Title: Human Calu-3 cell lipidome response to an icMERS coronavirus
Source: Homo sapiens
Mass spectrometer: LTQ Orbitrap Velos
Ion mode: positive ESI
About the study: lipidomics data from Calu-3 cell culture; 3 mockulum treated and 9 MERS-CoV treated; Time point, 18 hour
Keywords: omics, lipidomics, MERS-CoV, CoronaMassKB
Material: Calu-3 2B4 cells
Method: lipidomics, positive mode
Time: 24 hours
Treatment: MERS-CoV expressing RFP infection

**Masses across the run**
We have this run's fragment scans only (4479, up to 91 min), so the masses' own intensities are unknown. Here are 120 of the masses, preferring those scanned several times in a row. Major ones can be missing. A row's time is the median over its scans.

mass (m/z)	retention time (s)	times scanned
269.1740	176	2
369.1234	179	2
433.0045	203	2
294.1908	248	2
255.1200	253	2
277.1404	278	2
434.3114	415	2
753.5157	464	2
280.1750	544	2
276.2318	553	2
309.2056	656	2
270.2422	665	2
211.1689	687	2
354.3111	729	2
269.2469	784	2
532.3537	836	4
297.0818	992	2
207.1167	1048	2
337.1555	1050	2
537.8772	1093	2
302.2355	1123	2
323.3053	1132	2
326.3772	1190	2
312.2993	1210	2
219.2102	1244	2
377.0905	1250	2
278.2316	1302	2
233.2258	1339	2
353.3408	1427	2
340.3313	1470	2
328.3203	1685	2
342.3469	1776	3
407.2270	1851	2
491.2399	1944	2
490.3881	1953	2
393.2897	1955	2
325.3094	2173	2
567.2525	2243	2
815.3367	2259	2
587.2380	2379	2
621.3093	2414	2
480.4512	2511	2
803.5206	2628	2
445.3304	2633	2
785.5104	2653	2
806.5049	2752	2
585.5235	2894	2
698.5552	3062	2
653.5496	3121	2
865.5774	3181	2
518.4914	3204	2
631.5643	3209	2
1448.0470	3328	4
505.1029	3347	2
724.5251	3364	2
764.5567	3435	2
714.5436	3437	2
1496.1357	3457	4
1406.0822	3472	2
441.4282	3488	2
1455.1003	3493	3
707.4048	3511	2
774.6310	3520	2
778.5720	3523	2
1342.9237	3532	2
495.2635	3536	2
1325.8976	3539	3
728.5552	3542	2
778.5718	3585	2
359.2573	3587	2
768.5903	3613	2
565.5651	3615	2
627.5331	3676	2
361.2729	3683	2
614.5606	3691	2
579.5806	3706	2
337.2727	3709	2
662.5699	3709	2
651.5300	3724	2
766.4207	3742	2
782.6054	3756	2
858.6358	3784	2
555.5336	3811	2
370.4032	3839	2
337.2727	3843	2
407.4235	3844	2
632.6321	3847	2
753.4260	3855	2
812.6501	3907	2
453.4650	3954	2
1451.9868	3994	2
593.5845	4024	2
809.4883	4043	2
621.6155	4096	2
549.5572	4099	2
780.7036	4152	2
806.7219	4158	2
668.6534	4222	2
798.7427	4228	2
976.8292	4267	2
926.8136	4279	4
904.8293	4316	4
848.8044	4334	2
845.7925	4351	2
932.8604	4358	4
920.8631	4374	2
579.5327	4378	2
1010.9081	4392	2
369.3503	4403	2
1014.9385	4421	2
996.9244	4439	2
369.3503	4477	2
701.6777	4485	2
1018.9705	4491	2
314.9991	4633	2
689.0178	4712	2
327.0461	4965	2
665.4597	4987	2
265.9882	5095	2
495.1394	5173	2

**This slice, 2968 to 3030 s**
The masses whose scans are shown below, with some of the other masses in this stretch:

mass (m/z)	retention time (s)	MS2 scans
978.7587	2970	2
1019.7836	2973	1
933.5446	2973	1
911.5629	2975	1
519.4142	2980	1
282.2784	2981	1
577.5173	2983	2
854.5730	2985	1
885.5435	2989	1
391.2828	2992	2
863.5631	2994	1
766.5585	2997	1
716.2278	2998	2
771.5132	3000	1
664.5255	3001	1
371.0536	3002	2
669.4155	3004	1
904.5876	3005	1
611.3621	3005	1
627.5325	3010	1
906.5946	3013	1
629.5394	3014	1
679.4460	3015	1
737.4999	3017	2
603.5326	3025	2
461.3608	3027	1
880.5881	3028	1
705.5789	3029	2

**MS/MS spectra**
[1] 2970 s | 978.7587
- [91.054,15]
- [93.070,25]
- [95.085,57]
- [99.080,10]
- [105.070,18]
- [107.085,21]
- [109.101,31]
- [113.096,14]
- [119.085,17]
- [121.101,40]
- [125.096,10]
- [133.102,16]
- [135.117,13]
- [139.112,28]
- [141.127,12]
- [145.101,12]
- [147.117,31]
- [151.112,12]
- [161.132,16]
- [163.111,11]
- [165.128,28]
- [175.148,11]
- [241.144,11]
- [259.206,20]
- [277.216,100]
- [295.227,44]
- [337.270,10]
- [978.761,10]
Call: Likely formula C57H100O11 ([M+NH4]+, ion C57H104NO11+). Estimated probability 0.76. Class: Glycerolipids.
Annotated peaks:
  978.761 = C57H104NO11+ (precursor)
  295.227 = C18H31O3+
  277.216 = C18H29O2+
  259.206 = C18H27O+
  241.144 = C13H21O4+
  175.148 = C13H19+
  165.128 = C11H17O+
  163.111 = C11H15O+
  161.132 = C12H17+
  151.112 = C10H15O+
  147.117 = C11H15+
  145.101 = C11H13+
  141.127 = C9H17O+
  139.112 = C9H15O+
  135.117 = C10H15+
  133.102 = C10H13+
  125.096 = C8H13O+
  121.101 = C9H13+
  119.085 = C9H11+
  113.096 = C7H13O+
  109.101 = C8H13+
  107.085 = C8H11+
  105.070 = C8H9+
  99.080 = C6H11O+
  95.085 = C7H11+
  93.070 = C7H9+
  91.054 = C7H7+

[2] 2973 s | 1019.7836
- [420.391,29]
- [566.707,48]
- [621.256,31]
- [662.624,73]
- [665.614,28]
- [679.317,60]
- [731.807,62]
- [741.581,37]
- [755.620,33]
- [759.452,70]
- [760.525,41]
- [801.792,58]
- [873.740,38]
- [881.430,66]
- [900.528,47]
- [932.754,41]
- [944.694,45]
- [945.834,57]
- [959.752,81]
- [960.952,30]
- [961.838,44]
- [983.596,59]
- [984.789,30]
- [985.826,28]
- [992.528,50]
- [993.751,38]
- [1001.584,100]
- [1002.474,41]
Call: Tentative composition C59H107N2O11+. This ion alone may not settle the call.

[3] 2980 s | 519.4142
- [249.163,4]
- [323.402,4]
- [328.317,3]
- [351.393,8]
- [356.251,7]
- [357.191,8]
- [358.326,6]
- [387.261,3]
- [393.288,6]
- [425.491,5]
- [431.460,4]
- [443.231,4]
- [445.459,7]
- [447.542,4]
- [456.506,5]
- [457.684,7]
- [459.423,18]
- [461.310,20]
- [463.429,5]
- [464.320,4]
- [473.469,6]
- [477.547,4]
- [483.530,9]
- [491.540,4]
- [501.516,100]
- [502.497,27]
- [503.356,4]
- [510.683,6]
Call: Tentative composition C31H55N2O4+. This scan alone may not settle the call.

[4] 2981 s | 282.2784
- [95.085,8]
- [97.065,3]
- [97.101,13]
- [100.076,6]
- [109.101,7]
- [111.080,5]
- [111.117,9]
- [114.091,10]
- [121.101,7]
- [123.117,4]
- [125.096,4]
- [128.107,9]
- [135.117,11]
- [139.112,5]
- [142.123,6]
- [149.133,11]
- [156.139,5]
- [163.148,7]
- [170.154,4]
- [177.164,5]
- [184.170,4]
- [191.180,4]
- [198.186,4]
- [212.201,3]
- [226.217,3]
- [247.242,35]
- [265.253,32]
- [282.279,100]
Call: Tentatively the lipid FA 18:1 amide (C18H35NO, [M+H]+). Estimated probability 0.61.
Annotated peaks:
  282.279 = C18H36NO+ (precursor)
  265.253 = C18H33O+ (NH3 lost)
  247.242 = C18H31+ (H2O + NH3 lost)
  226.217 = C14H28NO+ (C4H8 lost)
  212.201 = C13H26NO+ (C5H10 lost)
  198.186 = C12H24NO+ (C6H12 lost)
  184.170 = C11H22NO+ (C7H14 lost)
  170.154 = C10H20NO+
  156.139 = C9H18NO+
  149.133 = C11H17+
  142.123 = C8H16NO+
  139.112 = C9H15O+
  135.117 = C10H15+
  128.107 = C7H14NO+
  125.096 = C8H13O+
  123.117 = C9H15+
  121.101 = C9H13+
  114.091 = C6H12NO+
  111.117 = C8H15+
  111.080 = C7H11O+
  109.101 = C8H13+
  100.076 = C5H10NO+
  97.101 = C7H13+
  97.065 = C6H9O+
  95.085 = C7H11+

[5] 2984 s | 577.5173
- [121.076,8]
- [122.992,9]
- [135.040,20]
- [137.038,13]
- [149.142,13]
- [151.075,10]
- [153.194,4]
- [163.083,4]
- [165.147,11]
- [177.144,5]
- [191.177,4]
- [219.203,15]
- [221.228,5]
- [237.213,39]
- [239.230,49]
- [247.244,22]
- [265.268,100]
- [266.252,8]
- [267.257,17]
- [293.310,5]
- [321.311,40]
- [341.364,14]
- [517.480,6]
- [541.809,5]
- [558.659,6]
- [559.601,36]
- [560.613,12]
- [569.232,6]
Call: The ion is C37H69O4+. This scan alone may not settle the call.

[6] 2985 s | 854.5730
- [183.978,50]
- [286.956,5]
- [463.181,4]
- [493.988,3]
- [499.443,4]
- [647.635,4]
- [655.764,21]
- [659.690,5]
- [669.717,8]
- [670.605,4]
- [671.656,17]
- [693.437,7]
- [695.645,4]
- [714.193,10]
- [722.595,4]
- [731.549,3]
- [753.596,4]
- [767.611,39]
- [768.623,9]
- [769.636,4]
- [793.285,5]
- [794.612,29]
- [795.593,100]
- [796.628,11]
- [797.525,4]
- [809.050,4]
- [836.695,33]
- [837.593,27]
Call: Tentative composition C43H85NO13P+. Much of the strong signal is not assigned to this ion.

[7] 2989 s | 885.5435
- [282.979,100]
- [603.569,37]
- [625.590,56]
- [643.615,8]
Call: Likely formula C45H83O13P ([M+Na]+, ion C45H83NaO13P+). Estimated probability 0.87. Class: Glycerophospholipids. This scan alone may not settle the call.
Annotated peaks:
  603.569 = C38H76NaO3+

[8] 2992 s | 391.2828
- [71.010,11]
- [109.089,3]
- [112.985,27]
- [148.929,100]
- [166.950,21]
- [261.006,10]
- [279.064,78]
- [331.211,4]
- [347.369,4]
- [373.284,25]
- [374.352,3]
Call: Tentative composition C24H39O4+. Much of the strong signal is not assigned to this ion.

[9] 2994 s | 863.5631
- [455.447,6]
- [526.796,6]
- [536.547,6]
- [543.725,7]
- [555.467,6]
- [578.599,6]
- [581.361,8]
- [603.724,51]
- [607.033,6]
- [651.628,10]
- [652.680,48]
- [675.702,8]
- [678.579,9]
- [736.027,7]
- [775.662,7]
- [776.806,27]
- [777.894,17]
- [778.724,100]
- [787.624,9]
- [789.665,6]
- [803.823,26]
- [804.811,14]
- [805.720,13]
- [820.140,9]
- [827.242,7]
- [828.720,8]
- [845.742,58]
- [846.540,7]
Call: Tentative composition C45H84O13P+. This ion alone may not settle the call. Much of the strong signal is not assigned to this ion.

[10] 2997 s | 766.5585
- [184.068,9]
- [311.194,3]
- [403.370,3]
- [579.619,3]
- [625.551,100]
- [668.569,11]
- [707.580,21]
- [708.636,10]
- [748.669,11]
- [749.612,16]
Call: Tentative composition C40H81NO10P+. This scan alone may not settle the call.

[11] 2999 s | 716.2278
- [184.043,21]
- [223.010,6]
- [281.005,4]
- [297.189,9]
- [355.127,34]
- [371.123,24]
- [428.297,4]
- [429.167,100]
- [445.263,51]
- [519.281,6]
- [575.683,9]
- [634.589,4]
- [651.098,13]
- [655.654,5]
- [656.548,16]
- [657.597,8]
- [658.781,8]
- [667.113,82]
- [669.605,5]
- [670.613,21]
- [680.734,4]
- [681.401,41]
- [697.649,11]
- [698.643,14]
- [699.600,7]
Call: Reads as siloxane background ion. This scan alone may not settle the call. Estimated probability 0.93.

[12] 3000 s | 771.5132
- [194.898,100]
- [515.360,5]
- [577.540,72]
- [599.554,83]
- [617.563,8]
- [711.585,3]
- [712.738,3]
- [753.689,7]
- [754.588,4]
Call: Tentative composition C40H77NaO10P+. This ion alone may not settle the call.

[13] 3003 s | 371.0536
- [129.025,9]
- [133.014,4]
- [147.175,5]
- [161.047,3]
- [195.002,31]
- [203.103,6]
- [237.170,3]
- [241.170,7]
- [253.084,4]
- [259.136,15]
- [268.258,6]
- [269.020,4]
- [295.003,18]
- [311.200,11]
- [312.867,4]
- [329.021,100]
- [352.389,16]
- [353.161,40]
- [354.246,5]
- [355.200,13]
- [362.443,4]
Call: Reads as metal adduct ion. This scan alone may not settle the call. Estimated probability 0.76.

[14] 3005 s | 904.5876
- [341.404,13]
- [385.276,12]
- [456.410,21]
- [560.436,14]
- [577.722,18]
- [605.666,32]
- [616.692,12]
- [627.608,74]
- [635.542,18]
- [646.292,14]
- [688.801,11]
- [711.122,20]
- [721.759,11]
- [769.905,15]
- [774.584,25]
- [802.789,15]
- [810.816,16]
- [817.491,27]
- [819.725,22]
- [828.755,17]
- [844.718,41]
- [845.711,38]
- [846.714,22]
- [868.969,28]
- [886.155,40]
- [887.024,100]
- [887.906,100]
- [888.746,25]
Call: Tentative composition C47H87NO13P+. Much of the strong signal is not assigned to this ion.

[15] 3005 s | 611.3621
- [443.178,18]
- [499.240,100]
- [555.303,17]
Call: Tentative composition C40H52O3P+. Estimated probability 0.66. Class: Benzene and substituted derivatives.
Structure candidates for C40H51O3P [M+H]+, most likely first:
  CC(C)(C)c1ccc(OP(Oc2ccc(-c3ccccc3)cc2)Oc2ccc(C(C)(C)C)cc2C(C)(C)C)c(C(C)(C)C)c1 (in silico): 0.10
  other: 0.90
Annotated peaks:
  555.303 = C36H44O3P+ (C4H8 lost)
  499.240 = C32H36O3P+
  443.178 = C28H28O3P+

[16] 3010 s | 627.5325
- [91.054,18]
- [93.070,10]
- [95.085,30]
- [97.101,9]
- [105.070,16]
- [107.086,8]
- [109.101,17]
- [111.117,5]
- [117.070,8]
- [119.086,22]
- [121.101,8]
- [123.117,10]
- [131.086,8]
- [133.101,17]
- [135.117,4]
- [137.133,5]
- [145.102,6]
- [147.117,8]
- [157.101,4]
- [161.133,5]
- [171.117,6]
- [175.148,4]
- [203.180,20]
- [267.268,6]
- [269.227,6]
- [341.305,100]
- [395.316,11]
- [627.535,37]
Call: Tentative composition C41H71O4+.
Annotated peaks:
  627.535 = C41H71O4+ (precursor)
  395.316 = C24H43O4+
  341.305 = C21H41O3+
  269.227 = C20H29+
  267.268 = C18H35O+
  203.180 = C15H23+
  175.148 = C13H19+
  171.117 = C13H15+
  161.133 = C12H17+
  157.101 = C12H13+
  147.117 = C11H15+
  145.102 = C11H13+
  137.133 = C10H17+
  135.117 = C10H15+
  133.101 = C10H13+
  131.086 = C10H11+
  123.117 = C9H15+
  121.101 = C9H13+
  119.086 = C9H11+
  117.070 = C9H9+
  111.117 = C8H15+
  109.101 = C8H13+
  107.086 = C8H11+
  105.070 = C8H9+
  97.101 = C7H13+
  95.085 = C7H11+
  93.070 = C7H9+
  91.054 = C7H7+

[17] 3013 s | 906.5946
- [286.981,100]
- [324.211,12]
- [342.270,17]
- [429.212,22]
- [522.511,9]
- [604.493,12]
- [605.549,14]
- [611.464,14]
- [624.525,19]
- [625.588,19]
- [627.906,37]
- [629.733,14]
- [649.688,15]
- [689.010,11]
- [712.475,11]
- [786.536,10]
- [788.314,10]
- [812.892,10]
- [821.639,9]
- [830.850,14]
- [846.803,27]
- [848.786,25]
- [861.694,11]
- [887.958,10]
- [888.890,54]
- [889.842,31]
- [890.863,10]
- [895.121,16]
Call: Tentative composition C47H87NO13P+. The selected precursor is its M+2 isotope peak.

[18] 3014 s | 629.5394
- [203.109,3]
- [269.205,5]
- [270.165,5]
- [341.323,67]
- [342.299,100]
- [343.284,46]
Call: Tentative composition C41H71O4+. The selected precursor is its M+2 isotope peak.

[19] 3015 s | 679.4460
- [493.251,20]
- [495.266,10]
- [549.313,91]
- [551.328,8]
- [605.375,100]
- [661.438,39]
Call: Mass differences fit H2O to 661.438. Ranked ion formulas (unconfirmed): C44H59N2O4+ 0.48. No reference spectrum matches.

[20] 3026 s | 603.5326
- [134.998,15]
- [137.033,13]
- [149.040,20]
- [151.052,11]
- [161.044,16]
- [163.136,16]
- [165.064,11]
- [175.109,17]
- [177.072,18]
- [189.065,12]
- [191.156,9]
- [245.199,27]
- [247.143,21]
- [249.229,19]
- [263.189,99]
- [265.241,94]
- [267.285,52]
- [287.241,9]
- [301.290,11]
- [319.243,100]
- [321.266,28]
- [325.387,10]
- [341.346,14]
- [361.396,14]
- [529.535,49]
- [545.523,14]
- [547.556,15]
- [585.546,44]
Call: Tentative composition C39H71O4+.

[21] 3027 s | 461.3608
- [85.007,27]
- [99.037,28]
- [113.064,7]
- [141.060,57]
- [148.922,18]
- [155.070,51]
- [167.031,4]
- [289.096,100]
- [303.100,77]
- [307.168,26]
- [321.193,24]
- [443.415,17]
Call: The ion is C29H49O4+. This scan alone may not settle the call. Much of the strong signal is not assigned to this ion.

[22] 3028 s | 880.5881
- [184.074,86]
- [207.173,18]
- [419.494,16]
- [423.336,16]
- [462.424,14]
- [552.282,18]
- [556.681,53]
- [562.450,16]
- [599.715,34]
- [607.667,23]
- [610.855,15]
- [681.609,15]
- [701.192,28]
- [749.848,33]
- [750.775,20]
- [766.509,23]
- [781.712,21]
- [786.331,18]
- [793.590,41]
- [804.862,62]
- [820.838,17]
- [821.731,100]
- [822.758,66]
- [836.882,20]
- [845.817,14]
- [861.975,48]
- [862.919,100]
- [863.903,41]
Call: Tentative composition C45H87NO13P+. Much of the strong signal is not assigned to this ion.

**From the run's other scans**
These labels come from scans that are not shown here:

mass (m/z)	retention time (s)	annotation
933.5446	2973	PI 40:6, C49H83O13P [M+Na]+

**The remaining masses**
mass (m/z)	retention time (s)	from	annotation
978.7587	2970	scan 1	probably C57H100O11 [M+NH4]+
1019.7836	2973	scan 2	tentatively C59H107N2O11+
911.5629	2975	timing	probably [M+H]+ of the molecule that gives 933.5446 (PI 40:6)
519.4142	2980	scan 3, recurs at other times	tentatively C31H55N2O4+ (perhaps background, or a peak's tail)
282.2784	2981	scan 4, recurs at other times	tentatively FA 18:1 amide, C18H35NO [M+H]+, usually a lab contaminant (perhaps background, or a peak's tail)
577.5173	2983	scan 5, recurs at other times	probably C37H69O4+ (perhaps background, or a peak's tail)
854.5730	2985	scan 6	tentatively C43H85NO13P+ (the spectrum may be mixed)
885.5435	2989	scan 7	probably C45H83O13P [M+Na]+
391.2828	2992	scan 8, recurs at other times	tentatively C24H39O4+ (the spectrum may be mixed) (perhaps background, or a peak's tail)
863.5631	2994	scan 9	tentatively C45H84O13P+ (the spectrum may be mixed)
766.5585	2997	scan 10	tentatively C40H81NO10P+
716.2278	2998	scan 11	probably a siloxane background ion
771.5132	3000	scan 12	tentatively C40H77NaO10P+
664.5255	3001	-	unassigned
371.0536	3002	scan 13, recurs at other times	probably a metal adduct ion (perhaps background, or a peak's tail)
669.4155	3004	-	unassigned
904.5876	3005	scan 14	tentatively C47H87NO13P+ (the spectrum may be mixed)
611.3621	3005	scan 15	tentatively C40H52O3P+
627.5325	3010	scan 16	tentatively C41H71O4+
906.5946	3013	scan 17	perhaps an isotope peak of C47H87NO13P+
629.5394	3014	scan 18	perhaps an isotope peak of C41H71O4+
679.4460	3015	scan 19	unassigned
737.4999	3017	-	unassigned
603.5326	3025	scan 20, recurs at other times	tentatively C39H71O4+ (perhaps background, or a peak's tail)
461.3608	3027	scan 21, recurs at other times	probably C29H49O4+ (the spectrum may be mixed) (perhaps background, or a peak's tail)
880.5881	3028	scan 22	tentatively C45H87NO13P+ (the spectrum may be mixed)
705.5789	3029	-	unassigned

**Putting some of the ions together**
- At 2973 s, 2 masses probably come from one molecule, PI 40:6 (C49H83O13P): 933.5446 [M+Na]+ and 911.5629 [M+H]+.